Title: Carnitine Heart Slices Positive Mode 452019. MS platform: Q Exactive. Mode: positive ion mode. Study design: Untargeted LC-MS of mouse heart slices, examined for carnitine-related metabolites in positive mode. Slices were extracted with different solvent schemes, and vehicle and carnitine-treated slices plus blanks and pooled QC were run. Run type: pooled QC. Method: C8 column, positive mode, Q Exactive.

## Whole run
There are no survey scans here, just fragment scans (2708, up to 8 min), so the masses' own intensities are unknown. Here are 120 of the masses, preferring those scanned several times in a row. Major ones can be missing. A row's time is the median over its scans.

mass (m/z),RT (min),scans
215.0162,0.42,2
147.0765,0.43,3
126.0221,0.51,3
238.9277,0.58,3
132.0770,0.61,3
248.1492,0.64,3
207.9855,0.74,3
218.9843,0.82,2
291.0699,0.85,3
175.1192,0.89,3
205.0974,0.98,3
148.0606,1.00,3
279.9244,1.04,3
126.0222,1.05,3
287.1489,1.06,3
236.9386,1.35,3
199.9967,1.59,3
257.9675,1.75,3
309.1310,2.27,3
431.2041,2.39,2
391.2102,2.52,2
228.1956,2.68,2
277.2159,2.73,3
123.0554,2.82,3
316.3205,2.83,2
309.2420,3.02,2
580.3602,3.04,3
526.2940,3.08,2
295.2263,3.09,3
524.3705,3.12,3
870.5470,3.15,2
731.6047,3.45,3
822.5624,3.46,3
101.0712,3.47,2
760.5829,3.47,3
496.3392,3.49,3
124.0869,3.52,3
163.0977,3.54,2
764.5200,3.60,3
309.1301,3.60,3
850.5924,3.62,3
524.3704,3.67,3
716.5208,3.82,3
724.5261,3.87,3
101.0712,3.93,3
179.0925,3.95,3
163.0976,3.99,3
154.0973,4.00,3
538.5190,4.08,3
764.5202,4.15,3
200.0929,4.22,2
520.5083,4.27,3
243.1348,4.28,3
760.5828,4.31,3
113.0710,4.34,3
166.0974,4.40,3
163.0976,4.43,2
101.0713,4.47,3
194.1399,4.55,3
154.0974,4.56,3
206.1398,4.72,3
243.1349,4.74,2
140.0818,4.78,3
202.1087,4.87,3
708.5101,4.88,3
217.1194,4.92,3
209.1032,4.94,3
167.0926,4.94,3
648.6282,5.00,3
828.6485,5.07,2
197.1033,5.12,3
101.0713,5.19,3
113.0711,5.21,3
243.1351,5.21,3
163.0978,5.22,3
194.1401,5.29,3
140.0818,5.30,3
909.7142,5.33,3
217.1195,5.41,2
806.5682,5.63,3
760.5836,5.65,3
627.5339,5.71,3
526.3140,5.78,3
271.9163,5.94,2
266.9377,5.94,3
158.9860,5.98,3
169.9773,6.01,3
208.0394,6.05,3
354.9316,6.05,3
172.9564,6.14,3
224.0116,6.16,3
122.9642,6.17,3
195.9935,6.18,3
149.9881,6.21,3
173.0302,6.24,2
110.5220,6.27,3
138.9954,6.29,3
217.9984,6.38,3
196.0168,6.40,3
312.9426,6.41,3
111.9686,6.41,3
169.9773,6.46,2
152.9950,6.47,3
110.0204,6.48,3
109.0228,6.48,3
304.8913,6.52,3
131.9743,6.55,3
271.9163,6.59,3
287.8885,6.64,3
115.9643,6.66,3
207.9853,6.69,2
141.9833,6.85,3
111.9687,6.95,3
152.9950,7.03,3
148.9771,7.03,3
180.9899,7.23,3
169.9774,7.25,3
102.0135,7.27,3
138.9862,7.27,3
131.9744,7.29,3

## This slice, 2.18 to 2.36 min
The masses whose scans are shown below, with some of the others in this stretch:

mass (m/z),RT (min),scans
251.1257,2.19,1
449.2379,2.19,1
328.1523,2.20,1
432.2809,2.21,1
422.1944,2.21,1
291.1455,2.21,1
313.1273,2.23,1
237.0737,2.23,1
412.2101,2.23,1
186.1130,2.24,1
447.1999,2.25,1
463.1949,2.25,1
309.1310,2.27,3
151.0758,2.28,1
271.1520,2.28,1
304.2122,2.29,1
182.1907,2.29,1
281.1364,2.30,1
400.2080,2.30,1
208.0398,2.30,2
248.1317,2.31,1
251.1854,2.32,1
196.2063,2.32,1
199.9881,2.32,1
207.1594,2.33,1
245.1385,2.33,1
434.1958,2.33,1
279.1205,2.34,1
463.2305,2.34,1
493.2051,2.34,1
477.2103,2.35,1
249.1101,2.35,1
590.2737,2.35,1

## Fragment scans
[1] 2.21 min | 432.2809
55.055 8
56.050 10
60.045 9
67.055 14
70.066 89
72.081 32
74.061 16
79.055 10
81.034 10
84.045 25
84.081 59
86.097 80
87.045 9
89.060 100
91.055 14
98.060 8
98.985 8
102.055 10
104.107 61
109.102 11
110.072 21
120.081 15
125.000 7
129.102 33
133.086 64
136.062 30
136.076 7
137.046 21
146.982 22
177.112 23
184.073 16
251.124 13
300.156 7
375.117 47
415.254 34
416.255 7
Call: Tentative composition C18H42NO10+. Confidence 0.90. Likely class: Organooxygen compounds. This scan alone may not settle the call.
Peak assignments: m/z 55.055 C4H7+ | m/z 67.055 C5H7+ | m/z 79.055 C6H7+ | m/z 81.034 C5H5O+ | m/z 87.045 C4H7O2+ | m/z 89.060 C4H9O2+ | m/z 91.055 C7H7+ | m/z 109.102 C8H13+ | m/z 133.086 C6H13O3+ | m/z 415.254 C18H39O10+ loss of NH3

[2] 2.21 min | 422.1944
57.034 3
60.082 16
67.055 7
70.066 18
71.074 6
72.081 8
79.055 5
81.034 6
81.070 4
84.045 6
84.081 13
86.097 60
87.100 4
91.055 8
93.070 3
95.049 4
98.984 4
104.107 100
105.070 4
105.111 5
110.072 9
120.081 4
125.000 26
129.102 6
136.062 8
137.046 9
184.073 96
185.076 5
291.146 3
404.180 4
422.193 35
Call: Small ions: 110.072 C5H8N3+, 104.107 C5H14NO+, 91.055 C7H7+, 86.097 C5H12N+, 84.081 C5H10N+, 84.045 C4H6NO+, 81.034 C5H5O+, 72.081 C4H10N+, 70.066 C4H8N+, 67.055 C5H7+, 60.082 C3H10N+. Formula: undetermined. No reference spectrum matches.

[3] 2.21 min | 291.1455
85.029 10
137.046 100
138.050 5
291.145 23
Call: Tentative composition C14H19N4O3+. The call may need more than this one scan. Confidence 0.54.
Peak assignments: m/z 85.029 C4H5O2+ | m/z 137.046 C5H5N4O+ | m/z 291.145 precursor

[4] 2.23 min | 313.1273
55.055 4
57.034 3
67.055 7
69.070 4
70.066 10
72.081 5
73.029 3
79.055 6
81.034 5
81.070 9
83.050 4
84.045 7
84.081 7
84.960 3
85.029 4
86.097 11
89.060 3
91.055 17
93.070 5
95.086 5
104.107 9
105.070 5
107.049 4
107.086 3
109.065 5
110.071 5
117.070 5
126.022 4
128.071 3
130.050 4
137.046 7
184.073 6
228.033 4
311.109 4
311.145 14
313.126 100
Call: Small ions: 130.050 C5H8NO3+, 117.070 C9H9+, 110.071 C5H8N3+, 109.065 C7H9O+, 107.086 C8H11+, 107.049 C7H7O+, 105.070 C8H9+, 104.107 C5H14NO+, 95.086 C7H11+, 93.070 C7H9+, 91.055 C7H7+, 89.060 C4H9O2+, 86.097 C5H12N+, 85.029 C4H5O2+, 84.081 C5H10N+, 84.045 C4H6NO+, 83.050 C5H7O+, 81.070 C6H9+, 81.034 C5H5O+, 79.055 C6H7+, 73.029 C3H5O2+, 72.081 C4H10N+, 70.066 C4H8N+, 69.070 C5H9+, 67.055 C5H7+, 57.034 C3H5O+, 55.055 C4H7+. Formula: undetermined. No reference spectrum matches.

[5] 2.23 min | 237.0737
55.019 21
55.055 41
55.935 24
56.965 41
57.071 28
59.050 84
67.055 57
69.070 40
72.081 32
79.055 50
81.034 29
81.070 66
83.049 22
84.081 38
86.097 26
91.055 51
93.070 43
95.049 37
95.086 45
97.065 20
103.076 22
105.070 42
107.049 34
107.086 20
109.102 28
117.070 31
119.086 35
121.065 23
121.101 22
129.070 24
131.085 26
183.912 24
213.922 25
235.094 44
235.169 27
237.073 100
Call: Small ions: 131.085 C10H11+, 109.102 C8H13+, 107.086 C8H11+, 107.049 C7H7O+, 105.070 C8H9+, 103.076 C5H11O2+, 97.065 C6H9O+, 95.086 C7H11+, 95.049 C6H7O+, 93.070 C7H9+, 91.055 C7H7+, 86.097 C5H12N+, 84.081 C5H10N+, 83.049 C5H7O+, 81.070 C6H9+, 81.034 C5H5O+, 79.055 C6H7+, 72.081 C4H10N+, 69.070 C5H9+, 67.055 C5H7+, 59.050 C3H7O+, 57.071 C4H9+, 55.055 C4H7+, 55.019 C3H3O+. Formula: undetermined. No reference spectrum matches.

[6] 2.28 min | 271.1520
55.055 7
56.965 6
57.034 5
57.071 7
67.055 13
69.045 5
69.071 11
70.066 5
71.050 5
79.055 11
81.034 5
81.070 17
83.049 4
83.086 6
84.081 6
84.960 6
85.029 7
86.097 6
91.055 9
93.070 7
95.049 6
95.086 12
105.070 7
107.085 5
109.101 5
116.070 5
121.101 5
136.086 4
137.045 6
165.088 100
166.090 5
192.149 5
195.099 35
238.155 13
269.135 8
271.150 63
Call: Small ions: 109.101 C8H13+, 107.085 C8H11+, 105.070 C8H9+, 95.086 C7H11+, 93.070 C7H9+, 91.055 C7H7+, 86.097 C5H12N+, 84.081 C5H10N+, 83.086 C6H11+, 81.070 C6H9+, 79.055 C6H7+, 70.066 C4H8N+, 69.071 C5H9+, 67.055 C5H7+, 57.071 C4H9+, 55.055 C4H7+. Formula: undetermined. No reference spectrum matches.

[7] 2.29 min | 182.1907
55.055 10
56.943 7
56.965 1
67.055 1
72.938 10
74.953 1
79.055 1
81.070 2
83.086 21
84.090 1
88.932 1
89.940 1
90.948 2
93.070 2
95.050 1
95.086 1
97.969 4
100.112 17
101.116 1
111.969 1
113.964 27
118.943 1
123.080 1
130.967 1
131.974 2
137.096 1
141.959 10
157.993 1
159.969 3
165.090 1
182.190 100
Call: Composition C12H24N+; not identified further.

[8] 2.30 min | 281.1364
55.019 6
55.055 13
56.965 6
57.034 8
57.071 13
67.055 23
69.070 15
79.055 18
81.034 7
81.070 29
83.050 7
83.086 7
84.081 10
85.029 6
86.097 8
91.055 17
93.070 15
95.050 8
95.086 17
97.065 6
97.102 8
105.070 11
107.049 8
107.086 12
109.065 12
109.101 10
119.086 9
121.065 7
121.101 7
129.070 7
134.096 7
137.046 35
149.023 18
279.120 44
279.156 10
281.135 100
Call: Small ions: 134.096 C9H12N+, 129.070 C10H9+, 121.101 C9H13+, 119.086 C9H11+, 109.101 C8H13+, 109.065 C7H9O+, 107.086 C8H11+, 105.070 C8H9+, 97.102 C7H13+, 97.065 C6H9O+, 95.086 C7H11+, 95.050 C6H7O+, 93.070 C7H9+, 91.055 C7H7+, 86.097 C5H12N+, 85.029 C4H5O2+, 84.081 C5H10N+, 83.086 C6H11+, 83.050 C5H7O+, 81.070 C6H9+, 81.034 C5H5O+, 79.055 C6H7+, 69.070 C5H9+, 67.055 C5H7+, 57.071 C4H9+, 57.034 C3H5O+, 55.055 C4H7+, 55.019 C3H3O+. Formula: undetermined. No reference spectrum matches.

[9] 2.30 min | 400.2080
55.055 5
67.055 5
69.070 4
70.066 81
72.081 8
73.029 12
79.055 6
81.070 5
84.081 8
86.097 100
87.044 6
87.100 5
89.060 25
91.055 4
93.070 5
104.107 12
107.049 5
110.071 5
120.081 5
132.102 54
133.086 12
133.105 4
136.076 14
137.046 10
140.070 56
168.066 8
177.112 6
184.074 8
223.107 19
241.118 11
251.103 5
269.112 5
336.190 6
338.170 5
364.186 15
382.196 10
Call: Small ions: 104.107 C5H14NO+, 93.070 C7H9+, 89.060 C4H9O2+, 87.044 C4H7O2+, 86.097 C5H12N+, 84.081 C5H10N+, 81.070 C6H9+, 79.055 C6H7+, 73.029 C3H5O2+, 72.081 C4H10N+, 70.066 C4H8N+, 55.055 C4H7+. Tentative formulas, best first: C18H30N3O7+, score 0.20. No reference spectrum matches.

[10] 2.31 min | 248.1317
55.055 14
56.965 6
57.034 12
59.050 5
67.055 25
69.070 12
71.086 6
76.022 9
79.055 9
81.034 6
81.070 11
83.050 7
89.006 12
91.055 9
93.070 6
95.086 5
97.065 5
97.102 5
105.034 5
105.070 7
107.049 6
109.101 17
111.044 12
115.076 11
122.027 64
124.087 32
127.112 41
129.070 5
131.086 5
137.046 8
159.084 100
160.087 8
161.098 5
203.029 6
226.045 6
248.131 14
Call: Tentative composition C11H22NO3S+. Confidence 0.63.
Peak assignments: m/z 55.055 C4H7+ | m/z 57.034 C3H5O+ | m/z 59.050 C3H7O+ | m/z 67.055 C5H7+ | m/z 69.070 C5H9+ | m/z 71.086 C5H11+ | m/z 76.022 C2H6NS+ | m/z 79.055 C6H7+ | m/z 81.034 C5H5O+ | m/z 81.070 C6H9+ | m/z 83.050 C5H7O+ | m/z 89.006 C3H5OS+ | m/z 91.055 C7H7+ | m/z 93.070 C7H9+ | m/z 95.086 C7H11+ | m/z 97.065 C6H9O+ | m/z 97.102 C7H13+ | m/z 105.034 C7H5O+ | m/z 105.070 C8H9+ | m/z 107.049 C7H7O+ | m/z 109.101 C8H13+ | m/z 111.044 C6H7O2+ | m/z 115.076 C6H11O2+ | m/z 122.027 C3H8NO2S+ | m/z 127.112 C8H15O+ | m/z 129.070 C10H9+ | m/z 131.086 C10H11+ | m/z 159.084 C8H15OS+ loss of C3H7NO2 | m/z 248.131 precursor

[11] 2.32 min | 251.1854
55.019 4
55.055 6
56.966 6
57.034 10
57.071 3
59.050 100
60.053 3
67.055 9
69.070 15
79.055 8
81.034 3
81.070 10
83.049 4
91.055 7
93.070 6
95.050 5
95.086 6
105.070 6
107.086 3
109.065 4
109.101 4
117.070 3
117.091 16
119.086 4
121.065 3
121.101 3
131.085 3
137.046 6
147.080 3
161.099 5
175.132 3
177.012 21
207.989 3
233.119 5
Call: Ion C12H27O5+, likely [M+H]+ of C12H26O5; structure open. Confidence 0.92. Likely class: Organooxygen compounds. This scan alone may not settle the call.
Candidates for C12H26O5 [M+H]+, with the chance of each: Tetrapropylene glycol, CC(O)COC(C)COC(C)COC(C)CO 0.27 | other 0.73
Peak assignments: m/z 55.055 C4H7+ | m/z 57.034 C3H5O+ | m/z 59.050 C3H7O+ | m/z 67.055 C5H7+ | m/z 69.070 C5H9+ | m/z 79.055 C6H7+ | m/z 81.070 C6H9+ | m/z 83.049 C5H7O+ | m/z 91.055 C7H7+ | m/z 93.070 C7H9+ | m/z 95.050 C6H7O+ | m/z 95.086 C7H11+ | m/z 105.070 C8H9+ | m/z 117.091 C6H13O2+

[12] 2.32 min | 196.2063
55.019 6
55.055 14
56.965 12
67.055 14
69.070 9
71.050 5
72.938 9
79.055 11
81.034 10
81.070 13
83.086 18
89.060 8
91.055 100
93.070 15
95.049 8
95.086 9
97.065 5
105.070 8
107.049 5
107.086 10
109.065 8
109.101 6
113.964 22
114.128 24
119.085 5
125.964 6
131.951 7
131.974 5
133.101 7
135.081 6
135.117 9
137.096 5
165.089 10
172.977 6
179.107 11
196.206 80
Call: Ion C13H26N+, likely [M+H]+ of C13H25N; structure open.

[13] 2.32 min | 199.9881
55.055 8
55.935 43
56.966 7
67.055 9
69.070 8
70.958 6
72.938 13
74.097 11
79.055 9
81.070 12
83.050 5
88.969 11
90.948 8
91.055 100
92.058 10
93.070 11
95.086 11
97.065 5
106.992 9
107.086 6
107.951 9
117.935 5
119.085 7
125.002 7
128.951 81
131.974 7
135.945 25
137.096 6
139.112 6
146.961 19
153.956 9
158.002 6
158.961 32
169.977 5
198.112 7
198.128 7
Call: Likely iron adduct ion: FeC5H8N2O3+. Confidence 0.96.

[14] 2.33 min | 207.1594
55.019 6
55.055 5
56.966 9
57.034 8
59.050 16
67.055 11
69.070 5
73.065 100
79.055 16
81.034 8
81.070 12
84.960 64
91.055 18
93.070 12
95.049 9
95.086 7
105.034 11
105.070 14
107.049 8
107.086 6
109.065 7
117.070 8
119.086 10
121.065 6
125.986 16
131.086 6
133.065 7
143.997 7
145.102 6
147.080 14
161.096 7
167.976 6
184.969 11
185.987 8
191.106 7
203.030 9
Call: Ion C10H23O4+, likely [M+H]+ of C10H22O4; structure open. Confidence 0.78.
Peak assignments: m/z 55.019 C3H3O+ | m/z 55.055 C4H7+ | m/z 57.034 C3H5O+ | m/z 59.050 C3H7O+ | m/z 67.055 C5H7+ | m/z 69.070 C5H9+ | m/z 73.065 C4H9O+ | m/z 79.055 C6H7+ | m/z 81.034 C5H5O+ | m/z 81.070 C6H9+ | m/z 91.055 C7H7+ | m/z 93.070 C7H9+ | m/z 95.049 C6H7O+ | m/z 95.086 C7H11+ | m/z 105.070 C8H9+ | m/z 107.086 C8H11+ | m/z 109.065 C7H9O+ | m/z 119.086 C9H11+

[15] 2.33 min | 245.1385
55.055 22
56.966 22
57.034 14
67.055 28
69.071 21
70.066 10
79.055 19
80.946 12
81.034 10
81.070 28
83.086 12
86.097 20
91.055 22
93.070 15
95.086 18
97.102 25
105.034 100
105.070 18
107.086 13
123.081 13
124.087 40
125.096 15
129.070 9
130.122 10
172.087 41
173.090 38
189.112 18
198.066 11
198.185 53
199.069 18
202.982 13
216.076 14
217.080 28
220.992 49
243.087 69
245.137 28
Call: Neutral losses: C6H10O5 to 83.086. Small ions: 172.087 C10H10N3+, 124.087 C6H10N3+, 107.086 C8H11+, 97.102 C7H13+, 95.086 C7H11+, 93.070 C7H9+, 86.097 C5H12N+, 83.086 C6H11+, 81.070 C6H9+, 81.034 C5H5O+, 79.055 C6H7+, 70.066 C4H8N+, 69.071 C5H9+, 67.055 C5H7+, 57.034 C3H5O+, 55.055 C4H7+. Formula: undetermined. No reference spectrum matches.

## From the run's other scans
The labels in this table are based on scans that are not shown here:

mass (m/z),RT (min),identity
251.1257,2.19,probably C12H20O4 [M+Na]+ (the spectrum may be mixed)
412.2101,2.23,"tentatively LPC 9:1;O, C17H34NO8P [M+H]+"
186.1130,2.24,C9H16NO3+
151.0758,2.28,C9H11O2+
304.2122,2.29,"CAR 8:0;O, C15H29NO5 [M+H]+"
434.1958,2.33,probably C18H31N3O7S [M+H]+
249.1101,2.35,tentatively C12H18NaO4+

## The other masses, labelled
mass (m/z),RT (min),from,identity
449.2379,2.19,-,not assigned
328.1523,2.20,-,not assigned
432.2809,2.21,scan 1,tentatively C18H42NO10+
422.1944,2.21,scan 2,not assigned
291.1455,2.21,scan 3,tentatively C14H19N4O3+
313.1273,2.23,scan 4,not assigned
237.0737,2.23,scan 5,not assigned
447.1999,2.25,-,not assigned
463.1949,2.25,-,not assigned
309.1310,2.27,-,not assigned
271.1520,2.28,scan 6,not assigned
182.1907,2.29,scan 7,probably C12H24N+
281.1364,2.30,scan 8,not assigned
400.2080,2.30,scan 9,not assigned
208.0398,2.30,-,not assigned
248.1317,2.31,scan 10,tentatively C11H22NO3S+
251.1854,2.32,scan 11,probably C12H26O5 [M+H]+
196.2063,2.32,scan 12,probably C13H25N [M+H]+
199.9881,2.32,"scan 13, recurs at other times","probably an iron adduct ion (perhaps background, or a peak's tail)"
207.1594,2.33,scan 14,probably C10H22O4 [M+H]+
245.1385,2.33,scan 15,not assigned
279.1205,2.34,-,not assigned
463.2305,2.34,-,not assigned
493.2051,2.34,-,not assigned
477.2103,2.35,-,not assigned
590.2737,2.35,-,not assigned